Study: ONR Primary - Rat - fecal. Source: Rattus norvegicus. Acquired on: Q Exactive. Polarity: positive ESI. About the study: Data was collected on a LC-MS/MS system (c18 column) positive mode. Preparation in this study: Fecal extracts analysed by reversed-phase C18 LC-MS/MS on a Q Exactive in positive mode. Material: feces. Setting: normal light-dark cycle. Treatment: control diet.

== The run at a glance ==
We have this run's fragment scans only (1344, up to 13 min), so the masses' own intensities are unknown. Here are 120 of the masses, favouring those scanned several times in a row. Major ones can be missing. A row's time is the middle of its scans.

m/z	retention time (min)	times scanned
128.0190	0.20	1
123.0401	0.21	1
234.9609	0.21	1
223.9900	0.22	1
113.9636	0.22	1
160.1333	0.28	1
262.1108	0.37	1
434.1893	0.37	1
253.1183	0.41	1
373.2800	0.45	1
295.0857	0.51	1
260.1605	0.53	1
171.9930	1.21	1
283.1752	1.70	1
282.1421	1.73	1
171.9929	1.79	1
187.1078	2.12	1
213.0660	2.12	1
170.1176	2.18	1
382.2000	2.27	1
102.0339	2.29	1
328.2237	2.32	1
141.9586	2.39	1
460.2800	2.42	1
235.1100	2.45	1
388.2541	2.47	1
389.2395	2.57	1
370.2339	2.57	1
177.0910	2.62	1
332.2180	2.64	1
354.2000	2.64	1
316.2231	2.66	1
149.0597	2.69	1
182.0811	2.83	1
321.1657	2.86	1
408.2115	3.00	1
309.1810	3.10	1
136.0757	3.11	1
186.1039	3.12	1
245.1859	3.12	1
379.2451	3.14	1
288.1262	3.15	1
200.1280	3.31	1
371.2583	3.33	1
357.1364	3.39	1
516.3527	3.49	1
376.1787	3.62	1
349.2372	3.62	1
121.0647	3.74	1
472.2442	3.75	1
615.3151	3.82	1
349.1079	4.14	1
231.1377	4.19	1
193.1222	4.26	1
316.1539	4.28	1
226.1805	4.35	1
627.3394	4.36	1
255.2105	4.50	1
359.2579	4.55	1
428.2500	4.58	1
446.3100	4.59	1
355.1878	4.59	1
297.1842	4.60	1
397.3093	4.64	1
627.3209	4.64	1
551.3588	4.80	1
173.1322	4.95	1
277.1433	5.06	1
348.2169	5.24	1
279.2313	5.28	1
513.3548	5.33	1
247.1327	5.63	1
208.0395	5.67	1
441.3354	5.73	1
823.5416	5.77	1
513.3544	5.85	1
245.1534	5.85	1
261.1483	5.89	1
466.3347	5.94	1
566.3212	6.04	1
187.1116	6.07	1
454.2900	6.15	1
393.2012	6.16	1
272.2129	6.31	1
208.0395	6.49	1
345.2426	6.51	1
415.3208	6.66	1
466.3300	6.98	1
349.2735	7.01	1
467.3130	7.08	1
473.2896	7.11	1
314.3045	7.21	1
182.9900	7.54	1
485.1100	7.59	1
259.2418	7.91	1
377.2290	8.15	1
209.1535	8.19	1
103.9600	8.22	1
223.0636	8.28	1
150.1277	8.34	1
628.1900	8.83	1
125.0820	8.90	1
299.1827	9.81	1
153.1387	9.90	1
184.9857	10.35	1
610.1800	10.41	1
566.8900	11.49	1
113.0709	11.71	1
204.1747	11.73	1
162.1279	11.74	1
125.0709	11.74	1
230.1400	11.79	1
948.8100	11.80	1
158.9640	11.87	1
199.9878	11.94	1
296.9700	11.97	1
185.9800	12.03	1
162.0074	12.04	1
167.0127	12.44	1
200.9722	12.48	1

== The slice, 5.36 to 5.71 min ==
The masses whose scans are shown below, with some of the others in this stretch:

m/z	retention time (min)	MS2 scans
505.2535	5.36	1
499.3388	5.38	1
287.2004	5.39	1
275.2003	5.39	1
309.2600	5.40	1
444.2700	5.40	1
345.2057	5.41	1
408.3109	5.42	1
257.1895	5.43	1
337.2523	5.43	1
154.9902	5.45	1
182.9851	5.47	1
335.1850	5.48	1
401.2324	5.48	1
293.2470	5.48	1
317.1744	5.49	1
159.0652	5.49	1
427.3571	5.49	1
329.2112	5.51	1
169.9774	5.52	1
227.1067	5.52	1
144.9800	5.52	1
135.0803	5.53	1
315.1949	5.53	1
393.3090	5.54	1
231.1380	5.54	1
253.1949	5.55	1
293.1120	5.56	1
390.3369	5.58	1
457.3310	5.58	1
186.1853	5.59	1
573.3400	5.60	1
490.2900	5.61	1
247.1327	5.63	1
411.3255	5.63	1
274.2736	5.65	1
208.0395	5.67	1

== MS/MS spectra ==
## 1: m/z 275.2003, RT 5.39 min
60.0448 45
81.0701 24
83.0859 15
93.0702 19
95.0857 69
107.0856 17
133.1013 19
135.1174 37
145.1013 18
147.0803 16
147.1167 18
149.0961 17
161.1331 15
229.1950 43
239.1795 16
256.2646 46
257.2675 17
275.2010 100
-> Ion formula C18H27O2+; adduct and structure open.
Peak assignments: 275.2010 precursor; 239.1795 C18H23+ loss of 2 H2O; 229.1950 C17H25+ loss of CH2O2; 161.1331 C12H17+ loss of C6H10O2; 149.0961 C10H13O+ loss of C8H14O; 147.1167 C11H15+ loss of C7H12O2; 147.0803 C10H11O+ loss of C8H16O; 145.1013 C11H13+ loss of C7H14O2; 135.1174 C10H15+ loss of C8H12O2; 133.1013 C10H13+ loss of C8H14O2; 107.0856 C8H11+ loss of C10H16O2; 95.0857 C7H11+ loss of C11H16O2; 93.0702 C7H9+ loss of C11H18O2; 83.0859 C6H11+ loss of C12H16O2; 81.0701 C6H9+ loss of C12H18O2

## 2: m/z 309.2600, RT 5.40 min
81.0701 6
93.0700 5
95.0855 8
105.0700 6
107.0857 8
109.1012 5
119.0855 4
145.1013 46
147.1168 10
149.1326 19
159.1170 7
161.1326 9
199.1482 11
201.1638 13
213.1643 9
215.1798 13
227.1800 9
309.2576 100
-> Small ions: 149.1326 C11H17+, 109.1012 C8H13+, 107.0857 C8H11+, 105.0700 C8H9+, 95.0855 C7H11+, 93.0700 C7H9+, 81.0701 C6H9+. No confident formula. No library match.

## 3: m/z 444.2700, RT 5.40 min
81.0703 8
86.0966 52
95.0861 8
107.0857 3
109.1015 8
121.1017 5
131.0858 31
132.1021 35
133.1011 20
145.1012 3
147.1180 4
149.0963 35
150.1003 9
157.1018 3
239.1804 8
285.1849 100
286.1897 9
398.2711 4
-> Small ions: 149.0963 C10H13O+, 133.1011 C10H13+, 132.1021 C6H14NO2+, 131.0858 C10H11+, 109.1015 C8H13+, 95.0861 C7H11+, 86.0966 C5H12N+, 81.0703 C6H9+. Candidate ion formulas, none certain: C21H38N3O7+, score 0.36. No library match.

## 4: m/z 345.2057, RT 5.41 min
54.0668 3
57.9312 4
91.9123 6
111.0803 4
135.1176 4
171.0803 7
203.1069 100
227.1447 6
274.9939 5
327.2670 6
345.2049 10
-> Ion formula C21H29O4+; adduct and structure open.
Structure candidates for C21H28O4 [M+H]+, most likely first: Methyl 15-hydroxy-7-oxodehydroabietate, COC(=O)C1(C)CCCC2(C)c3ccc(C(C)(C)O)cc3C(=O)CC12 (0.33); COC(=O)C1(C)CCCC2(C)c3cc(OC)c(C(C)=O)cc3CCC12 (0.14); other (0.53)
Peak assignments: 345.2049 precursor; 203.1069 C13H15O2+ loss of C8H14O2; 171.0803 C12H11O+ loss of C9H18O3; 135.1176 C10H15+

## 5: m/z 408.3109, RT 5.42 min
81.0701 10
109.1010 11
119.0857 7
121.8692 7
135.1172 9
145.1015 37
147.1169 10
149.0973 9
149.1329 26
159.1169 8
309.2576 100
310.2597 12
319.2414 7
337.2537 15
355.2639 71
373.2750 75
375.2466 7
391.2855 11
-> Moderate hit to 12-Ketolithocholic acid, CC(CCC(=O)O)C1CCC2C3CCC4CC(O)CCC4(C)C3CC(=O)C12C; C24H38O4 as [M+NH4]+. The formula is firmer than the structure.
Peak assignments: 391.2855 C24H39O4+ loss of NH3; 373.2750 C24H37O3+ loss of H2O + NH3; 355.2639 C24H35O2+ loss of 2 H2O + NH3; 337.2537 C24H33O+; 309.2576 C23H33+; 109.1010 C8H13+

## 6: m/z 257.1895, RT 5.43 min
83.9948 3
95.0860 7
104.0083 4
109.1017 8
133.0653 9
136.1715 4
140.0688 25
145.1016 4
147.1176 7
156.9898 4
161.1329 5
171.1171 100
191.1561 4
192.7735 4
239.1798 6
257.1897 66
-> Ion formula C18H25O+; adduct and structure open.
Peak assignments: 257.1897 precursor; 239.1798 C18H23+ loss of H2O; 171.1171 C13H15+ loss of C5H10O; 161.1329 C12H17+ loss of C6H8O; 147.1176 C11H15+ loss of C7H10O; 133.0653 C9H9O+ loss of C9H16; 109.1017 C8H13+ loss of C10H12O; 95.0860 C7H11+ loss of C11H14O

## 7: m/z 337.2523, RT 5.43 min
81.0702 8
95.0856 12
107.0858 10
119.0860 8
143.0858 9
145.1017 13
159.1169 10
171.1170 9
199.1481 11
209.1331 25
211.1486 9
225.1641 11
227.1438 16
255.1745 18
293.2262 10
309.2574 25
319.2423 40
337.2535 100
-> Ion formula C24H33O+; adduct and structure open.
Peak assignments: 337.2535 precursor; 319.2423 C24H31+ loss of H2O; 309.2574 C23H33+ loss of CO; 293.2262 C22H29+ loss of C2H4O; 255.1745 C18H23O+ loss of C6H10; 227.1438 C16H19O+ loss of C8H14; 225.1641 C17H21+ loss of C7H12O; 211.1486 C16H19+ loss of C8H14O; 209.1331 C16H17+ loss of C8H16O; 199.1481 C15H19+ loss of C9H14O; 171.1170 C13H15+ loss of C11H18O; 159.1169 C12H15+ loss of C12H18O; 145.1017 C11H13+ loss of C13H20O; 143.0858 C11H11+ loss of C13H22O; 119.0860 C9H11+; 107.0858 C8H11+; 95.0856 C7H11+; 81.0702 C6H9+

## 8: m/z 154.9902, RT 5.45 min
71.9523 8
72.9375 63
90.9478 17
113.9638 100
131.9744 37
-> Likely inorganic or metal-containing ion.

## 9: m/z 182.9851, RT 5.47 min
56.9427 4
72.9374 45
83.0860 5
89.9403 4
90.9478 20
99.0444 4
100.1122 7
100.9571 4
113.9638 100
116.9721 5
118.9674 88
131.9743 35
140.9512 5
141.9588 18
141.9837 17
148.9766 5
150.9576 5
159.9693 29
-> Likely inorganic or metal-containing ion.

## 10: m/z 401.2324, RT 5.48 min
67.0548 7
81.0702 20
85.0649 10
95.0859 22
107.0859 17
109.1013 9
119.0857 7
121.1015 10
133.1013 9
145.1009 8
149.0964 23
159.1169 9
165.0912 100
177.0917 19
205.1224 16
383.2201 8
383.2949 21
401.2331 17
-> Ion formula C24H33O5+; adduct and structure open. Likely class: Prenol lipids.
Peak assignments: 401.2331 precursor; 205.1224 C13H17O2+ loss of C11H16O3; 177.0917 C11H13O2+; 165.0912 C10H13O2+; 159.1169 C12H15+; 149.0964 C10H13O+; 145.1009 C11H13+; 133.1013 C10H13+; 121.1015 C9H13+; 119.0857 C9H11+; 109.1013 C8H13+; 107.0859 C8H11+; 95.0859 C7H11+; 85.0649 C5H9O+; 81.0702 C6H9+; 67.0548 C5H7+

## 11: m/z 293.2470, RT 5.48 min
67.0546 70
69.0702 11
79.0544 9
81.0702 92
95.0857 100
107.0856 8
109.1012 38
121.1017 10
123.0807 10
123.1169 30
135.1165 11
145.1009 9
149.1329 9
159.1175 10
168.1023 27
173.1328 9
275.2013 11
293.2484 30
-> A weak lead: FA 18:3 methyl ester, C19H32O2, [M+H]+.
Peak assignments: 293.2484 precursor; 159.1175 C12H15+; 149.1329 C11H17+ loss of C8H16O2; 145.1009 C11H13+; 135.1165 C10H15+ loss of C9H18O2; 123.1169 C9H15+ loss of C10H18O2; 123.0807 C8H11O+ loss of C11H22O; 121.1017 C9H13+ loss of C10H20O2; 109.1012 C8H13+ loss of C11H20O2; 107.0856 C8H11+ loss of C11H22O2; 95.0857 C7H11+ loss of C12H22O2; 81.0702 C6H9+; 79.0544 C6H7+; 69.0702 C5H9+; 67.0546 C5H7+

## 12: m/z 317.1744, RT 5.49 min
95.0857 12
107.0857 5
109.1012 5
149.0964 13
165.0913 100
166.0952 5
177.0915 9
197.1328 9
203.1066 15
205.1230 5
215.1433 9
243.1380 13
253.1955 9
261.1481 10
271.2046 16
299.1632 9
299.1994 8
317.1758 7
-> Ion formula C19H25O4+; adduct and structure open. Likely class: Benzopyrans.
Structure candidates for C19H24O4 [M+H]+, most likely first: CC(=CC=CC1(C)CCc2c(C)c(O)c(C)c(C)c2O1)C(=O)O (in silico) (0.14); other (0.86)
Peak assignments: 317.1758 precursor; 299.1632 C19H23O3+ loss of H2O; 261.1481 C16H21O3+ loss of C3H4O; 243.1380 C16H19O2+ loss of C3H6O2; 215.1433 C15H19O+ loss of C4H6O3; 205.1230 C13H17O2+ loss of C6H8O2; 203.1066 C13H15O2+ loss of C6H10O2; 197.1328 C15H17+ loss of C4H8O4; 177.0915 C11H13O2+ loss of C8H12O2; 165.0913 C10H13O2+ loss of C9H12O2; 149.0964 C10H13O+ loss of C9H12O3; 109.1012 C8H13+; 107.0857 C8H11+; 95.0857 C7H11+

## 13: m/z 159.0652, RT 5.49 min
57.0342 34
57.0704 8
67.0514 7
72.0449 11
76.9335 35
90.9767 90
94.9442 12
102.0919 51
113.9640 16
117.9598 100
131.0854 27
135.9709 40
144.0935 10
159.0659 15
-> Tentative composition C7H11O4+.

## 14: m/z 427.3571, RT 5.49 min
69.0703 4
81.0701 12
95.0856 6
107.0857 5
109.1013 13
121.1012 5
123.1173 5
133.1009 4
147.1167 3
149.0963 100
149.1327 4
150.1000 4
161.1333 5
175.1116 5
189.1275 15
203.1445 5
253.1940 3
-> C29H47O2+; most likely C29H46O2 as [M+H]+. No structure assigned. Likely class: Prenol lipids.
Structure candidates for C29H46O2 [M+H]+, most likely first: CC(C)=CCCC(C)=CCCC(C)CCCC1(C)CCc2c(C)c(O)c(C)c(C)c2O1 (0.14); CC(=CCCC1(C)CCc2c(C)cc(C)c(C)c2O1)CCC=C(C)CCCC(C)CO (in silico) (0.09); other (0.77)
Peak assignments: 189.1275 C13H17O+; 175.1116 C12H15O+; 161.1333 C12H17+; 149.0963 C10H13O+; 123.1173 C9H15+; 121.1012 C9H13+; 109.1013 C8H13+; 107.0857 C8H11+; 95.0856 C7H11+; 81.0701 C6H9+; 69.0703 C5H9+

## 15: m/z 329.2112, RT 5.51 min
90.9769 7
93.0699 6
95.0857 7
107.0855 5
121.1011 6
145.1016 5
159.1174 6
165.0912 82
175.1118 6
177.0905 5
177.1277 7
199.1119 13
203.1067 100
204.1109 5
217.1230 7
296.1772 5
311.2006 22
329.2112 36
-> Ion formula C21H29O3+; adduct and structure open.
Peak assignments: 329.2112 precursor; 311.2006 C21H27O2+ loss of H2O; 217.1230 C14H17O2+ loss of C7H12O; 203.1067 C13H15O2+ loss of C8H14O; 199.1119 C14H15O+ loss of C7H14O2; 177.1277 C12H17O+ loss of C9H12O2; 177.0905 C11H13O2+ loss of C10H16O; 175.1118 C12H15O+ loss of C9H14O2; 165.0912 C10H13O2+ loss of C11H16O; 159.1174 C12H15+ loss of C9H14O3; 145.1016 C11H13+ loss of C10H16O3; 121.1011 C9H13+; 107.0855 C8H11+; 95.0857 C7H11+; 93.0699 C7H9+

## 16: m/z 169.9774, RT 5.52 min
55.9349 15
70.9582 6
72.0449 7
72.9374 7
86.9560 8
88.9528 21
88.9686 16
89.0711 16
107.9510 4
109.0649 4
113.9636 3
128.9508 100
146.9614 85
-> Likely inorganic or metal-containing ion.

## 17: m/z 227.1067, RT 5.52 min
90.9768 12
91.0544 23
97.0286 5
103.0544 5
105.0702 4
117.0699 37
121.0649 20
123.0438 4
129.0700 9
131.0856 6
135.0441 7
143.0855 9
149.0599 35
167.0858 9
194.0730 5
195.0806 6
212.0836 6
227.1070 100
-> Tentatively Pinosylvin methyl ether, COc1cc(O)cc(C=Cc2ccccc2)c1 or a related isomer (C15H14O2, [M+H]+). Likely class: Stilbenes.
Structure candidates for C15H14O2 [M+H]+, most likely first: Pinosylvin methyl ether, COc1cc(O)cc(C=Cc2ccccc2)c1 (0.38); C=C1C(OC)=CC(=O)C1C=Cc1ccccc1 (0.04); 5-methoxy-2-[(E)-2-phenylethenyl]phenol, COc1ccc(C=Cc2ccccc2)c(O)c1 (0.03); other (0.55)
Peak assignments: 227.1070 precursor; 212.0836 C14H12O2+•; 195.0806 C14H11O+ loss of CH4O; 194.0730 C14H10O+•; 167.0858 C13H11+ loss of C2H4O2; 149.0599 C9H9O2+ loss of C6H6; 143.0855 C11H11+ loss of C4H4O2; 135.0441 C8H7O2+ loss of C7H8; 131.0856 C10H11+ loss of C5H4O2; 129.0700 C10H9+ loss of C5H6O2; 123.0438 C7H7O2+ loss of C8H8; 121.0649 C8H9O+ loss of C7H6O; 117.0699 C9H9+ loss of C6H6O2; 105.0702 C8H9+ loss of C7H6O2; 103.0544 C8H7+ loss of C7H8O2; 97.0286 C5H5O2+ loss of C10H10; 91.0544 C7H7+ loss of C8H8O2

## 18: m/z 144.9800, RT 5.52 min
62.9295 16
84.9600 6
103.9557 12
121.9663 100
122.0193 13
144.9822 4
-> Likely inorganic or metal-containing ion.

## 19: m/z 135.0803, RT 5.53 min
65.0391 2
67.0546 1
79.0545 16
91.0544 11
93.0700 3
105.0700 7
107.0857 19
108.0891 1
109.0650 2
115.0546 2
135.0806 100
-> Ion formula C9H11O+; adduct and structure open.
Peak assignments: 135.0806 precursor; 109.0650 C7H9O+ loss of C2H2; 107.0857 C8H11+ loss of CO; 105.0700 C8H9+ loss of CH2O; 93.0700 C7H9+ loss of C2H2O; 91.0544 C7H7+ loss of C2H4O; 79.0545 C6H7+ loss of C3H4O; 67.0546 C5H7+ loss of C4H4O; 65.0391 C5H5+ loss of C4H6O

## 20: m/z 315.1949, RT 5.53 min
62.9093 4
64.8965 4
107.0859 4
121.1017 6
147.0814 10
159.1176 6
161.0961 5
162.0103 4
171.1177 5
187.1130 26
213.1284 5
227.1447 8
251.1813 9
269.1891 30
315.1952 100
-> Tentatively CC(C)c1ccc2c(c1)C(=O)CC1C(C)(C(=O)O)CCCC21C or a related isomer (C20H26O3, [M+H]+). Likely class: Prenol lipids.
Structure candidates for C20H26O3 [M+H]+, most likely first: CC(C)c1ccc2c(c1)C(=O)CC1C(C)(C(=O)O)CCCC21C (0.27); 12-Oxograndiflorenic acid, C=C1CC23CCC4C(C)(C(=O)O)CCCC4(C)C2=CC(=O)C1C3 (0.09); CC(C)c1ccc2c(c1)C(=O)CC1C(C)(OC=O)CCCC21C (0.06); CCc1c(C)ccc2c1C(=O)CC1C(C)(C(=O)O)CCCC21C (0.05); other (0.53)
Peak assignments: 315.1952 precursor; 269.1891 C19H25O+ loss of CH2O2; 213.1284 C15H17O+ loss of C5H10O2; 171.1177 C13H15+ loss of C7H12O3; 161.0961 C11H13O+ loss of C9H14O2; 159.1176 C12H15+ loss of C8H12O3; 147.0814 C10H11O+ loss of C10H16O2; 121.1017 C9H13+ loss of C11H14O3; 107.0859 C8H11+

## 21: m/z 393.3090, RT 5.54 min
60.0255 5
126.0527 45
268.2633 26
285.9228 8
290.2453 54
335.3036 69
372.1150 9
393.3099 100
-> [M+Na]+ of C21H42N2O3; probably Myristamidopropyl betaine, CCCCCCCCCCCCCC(=O)NCCC[N+](C)(C)CC(=O)[O-] or a near isomer. Likely class: Carboxylic acids and derivatives.
Peak assignments: 393.3099 precursor; 335.3036 C19H40N2NaO+ loss of C2H2O2; 290.2453 C17H33NNaO+ loss of C4H9NO2; 268.2633 C17H34NO+ loss of C4H8NNaO2; 126.0527 C4H9NNaO2+

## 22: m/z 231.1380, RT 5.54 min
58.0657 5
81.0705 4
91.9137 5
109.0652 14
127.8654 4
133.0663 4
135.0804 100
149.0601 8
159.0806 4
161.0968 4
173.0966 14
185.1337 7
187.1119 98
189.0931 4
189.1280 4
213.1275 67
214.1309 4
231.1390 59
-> Ion formula C15H19O2+; adduct and structure open.
Peak assignments: 231.1390 precursor; 213.1275 C15H17O+ loss of H2O; 189.1280 C13H17O+ loss of C2H2O; 187.1119 C13H15O+ loss of C2H4O; 173.0966 C12H13O+ loss of C3H6O; 159.0806 C11H11O+ loss of C4H8O; 149.0601 C9H9O2+ loss of C6H10; 135.0804 C9H11O+ loss of C6H8O; 109.0652 C7H9O+ loss of C8H10O; 81.0705 C6H9+ loss of C9H10O2

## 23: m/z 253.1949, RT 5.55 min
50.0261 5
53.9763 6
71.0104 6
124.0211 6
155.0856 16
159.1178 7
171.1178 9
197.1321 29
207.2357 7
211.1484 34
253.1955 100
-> Ion formula C19H25+; adduct and structure open.
Peak assignments: 253.1955 precursor; 211.1484 C16H19+ loss of C3H6; 197.1321 C15H17+ loss of C4H8; 171.1178 C13H15+ loss of C6H10; 159.1178 C12H15+ loss of C7H10; 155.0856 C12H11+ loss of C7H14

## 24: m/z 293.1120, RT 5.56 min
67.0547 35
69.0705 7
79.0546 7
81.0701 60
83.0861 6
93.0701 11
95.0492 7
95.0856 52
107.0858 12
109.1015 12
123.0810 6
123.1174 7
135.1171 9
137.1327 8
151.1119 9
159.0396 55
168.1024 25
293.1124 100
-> Small ions: 151.1119 C10H15O+, 135.1171 C10H15+, 123.1174 C9H15+, 123.0810 C8H11O+, 109.1015 C8H13+, 107.0858 C8H11+, 95.0856 C7H11+, 95.0492 C6H7O+, 93.0701 C7H9+, 83.0861 C6H11+, 81.0701 C6H9+, 79.0546 C6H7+, 69.0705 C5H9+, 67.0547 C5H7+. Candidate ion formulas, none certain: C14H17N2O5+, score 0.14. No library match.

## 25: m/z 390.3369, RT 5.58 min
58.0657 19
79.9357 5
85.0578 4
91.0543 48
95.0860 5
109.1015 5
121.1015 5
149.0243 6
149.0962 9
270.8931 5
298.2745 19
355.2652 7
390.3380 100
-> C25H44NO2+; most likely C25H44NO2 as [M]+. No structure assigned. Likely class: Benzene and substituted derivatives.
Structure candidates for C25H44NO2 [M]+, most likely first: C[N+](C)(CCCCCCCCCCCCCCCC(=O)O)Cc1ccccc1 (in silico) (0.20); COC(=O)CCCCCCCCCCCCCC[N+](C)(C)Cc1ccccc1 (in silico) (0.03); other (0.77)
Peak assignments: 390.3380 precursor; 298.2745 C18H36NO2+ loss of C7H8; 149.0962 C10H13O+; 121.1015 C9H13+; 109.1015 C8H13+; 95.0860 C7H11+; 91.0543 C7H7+; 58.0657 C3H8N+

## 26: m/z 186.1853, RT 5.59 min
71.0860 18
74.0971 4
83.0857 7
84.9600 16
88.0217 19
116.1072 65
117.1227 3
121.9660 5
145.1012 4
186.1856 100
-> C11H24NO+; most likely C11H23NO as [M+H]+. No structure assigned.
Structure candidates for C11H23NO [M+H]+, most likely first: CCC(C)CNC(=O)C(C)C(C)C (in silico) (0.12); N-[(2S)-2-methylbutyl]hexanamide, CCCCCC(=O)NCC(C)CC (0.08); 3-methyl-N-(2-methylbutyl)pentanamide, CCC(C)CNC(=O)CC(C)CC (0.08); N-pentylhexanamide, CCCCCNC(=O)CCCCC (0.07); other (0.65)
Peak assignments: 186.1856 precursor; 116.1072 C6H14NO+ loss of C5H10; 83.0857 C6H11+ loss of C5H13NO; 74.0971 C4H12N+ loss of C7H12O; 71.0860 C5H11+ loss of C6H13NO

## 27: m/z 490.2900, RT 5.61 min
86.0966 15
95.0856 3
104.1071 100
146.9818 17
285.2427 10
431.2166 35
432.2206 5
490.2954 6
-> [M+Na]+ of LPC 14:0, C22H46NO7P; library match, given at the level the spectrum supports. (lysophosphatidylcholine).
Peak assignments: 490.2954 precursor; 431.2166 C19H37NaO7P+ loss of C3H9N; 285.2427 C17H33O3+; 146.9818 C2H5NaO4P+; 104.1071 C5H14NO+; 86.0966 C5H12N+

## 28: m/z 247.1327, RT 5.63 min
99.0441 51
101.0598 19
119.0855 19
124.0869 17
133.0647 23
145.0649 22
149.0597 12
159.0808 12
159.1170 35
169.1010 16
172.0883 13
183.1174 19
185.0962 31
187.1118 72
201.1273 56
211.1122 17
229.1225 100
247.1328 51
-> Ion formula C15H19O3+; adduct and structure open.
Peak assignments: 247.1328 precursor; 229.1225 C15H17O2+ loss of H2O; 211.1122 C15H15O+ loss of 2 H2O; 201.1273 C14H17O+ loss of CH2O2; 187.1118 C13H15O+ loss of C2H4O2; 185.0962 C13H13O+ loss of C2H6O2; 183.1174 C14H15+ loss of CH2O2 + H2O; 172.0883 C12H12O+•; 169.1010 C13H13+ loss of C2H6O3; 159.1170 C12H15+ loss of C3H4O3; 159.0808 C11H11O+ loss of C4H8O2; 149.0597 C9H9O2+ loss of C6H10O; 145.0649 C10H9O+ loss of C5H10O2; 133.0647 C9H9O+ loss of C6H10O2; 119.0855 C9H11+ loss of C6H8O3; 101.0598 C5H9O2+ loss of C10H10O; 99.0441 C5H7O2+ loss of C10H12O

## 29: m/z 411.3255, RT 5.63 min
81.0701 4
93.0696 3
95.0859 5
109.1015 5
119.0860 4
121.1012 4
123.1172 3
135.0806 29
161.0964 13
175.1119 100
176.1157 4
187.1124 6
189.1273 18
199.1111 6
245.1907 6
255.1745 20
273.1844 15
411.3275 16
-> Ion formula C28H43O2+; adduct and structure open. Likely class: Prenol lipids.
Peak assignments: 411.3275 precursor; 273.1844 C18H25O2+ loss of C10H18; 255.1745 C18H23O+ loss of C10H20O; 245.1907 C17H25O+ loss of C11H18O; 199.1111 C14H15O+; 189.1273 C13H17O+; 187.1124 C13H15O+; 175.1119 C12H15O+; 161.0964 C11H13O+; 135.0806 C9H11O+; 109.1015 C8H13+; 95.0859 C7H11+; 81.0701 C6H9+

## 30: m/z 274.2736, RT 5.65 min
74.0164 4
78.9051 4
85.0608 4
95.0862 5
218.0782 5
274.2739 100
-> Tentative composition C16H36NO2+.

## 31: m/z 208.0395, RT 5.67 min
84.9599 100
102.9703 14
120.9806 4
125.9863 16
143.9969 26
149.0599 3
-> Probably not a sample metabolite as such: calcium adduct ion, CaC7H10N3O2+.

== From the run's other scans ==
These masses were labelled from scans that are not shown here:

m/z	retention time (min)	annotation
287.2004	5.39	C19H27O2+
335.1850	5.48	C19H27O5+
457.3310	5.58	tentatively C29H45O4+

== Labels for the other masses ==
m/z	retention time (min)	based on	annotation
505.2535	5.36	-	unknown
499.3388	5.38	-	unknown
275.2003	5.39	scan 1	C18H27O2+
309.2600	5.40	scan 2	unknown
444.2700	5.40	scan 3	unknown
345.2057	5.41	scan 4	C21H29O4+
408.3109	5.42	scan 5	tentatively 12-Ketolithocholic acid or an isomer, C24H38O4 [M+NH4]+
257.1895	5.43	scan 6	C18H25O+
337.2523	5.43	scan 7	C24H33O+
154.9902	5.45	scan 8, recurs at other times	probably an inorganic or metal-containing ion (perhaps background, or a peak's tail)
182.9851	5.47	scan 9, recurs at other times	probably an inorganic or metal-containing ion (perhaps background, or a peak's tail)
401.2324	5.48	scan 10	C24H33O5+
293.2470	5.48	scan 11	tentatively FA 18:3 methyl ester, C19H32O2 [M+H]+
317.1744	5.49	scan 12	C19H25O4+
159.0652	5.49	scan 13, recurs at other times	tentatively C7H11O4+ (perhaps background, or a peak's tail)
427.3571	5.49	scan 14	probably C29H46O2 [M+H]+
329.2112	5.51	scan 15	C21H29O3+
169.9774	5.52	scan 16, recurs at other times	probably an inorganic or metal-containing ion (perhaps background, or a peak's tail)
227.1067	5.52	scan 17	tentatively Pinosylvin methyl ether or an isomer, C15H14O2 [M+H]+
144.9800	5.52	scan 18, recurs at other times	probably an inorganic or metal-containing ion (perhaps background, or a peak's tail)
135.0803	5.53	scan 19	C9H11O+
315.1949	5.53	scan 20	tentatively CC(C)c1ccc2c(c1)C(=O)CC1C(C)(C(=O)O)CCCC21C or an isomer, C20H26O3 [M+H]+
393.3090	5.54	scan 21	likely Myristamidopropyl betaine or an isomer, C21H42N2O3 [M+Na]+, usually a lab contaminant
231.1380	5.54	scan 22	C15H19O2+
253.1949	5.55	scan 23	C19H25+
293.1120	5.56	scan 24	unknown
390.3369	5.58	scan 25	probably C25H44NO2 [M]+
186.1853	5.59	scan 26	probably C11H23NO [M+H]+
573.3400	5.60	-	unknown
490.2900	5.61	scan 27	putatively LPC 14:0, C22H46NO7P [M+Na]+
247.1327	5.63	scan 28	C15H19O3+
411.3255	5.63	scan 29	C28H43O2+
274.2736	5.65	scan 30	tentatively C16H36NO2+
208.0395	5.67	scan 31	probably a calcium adduct ion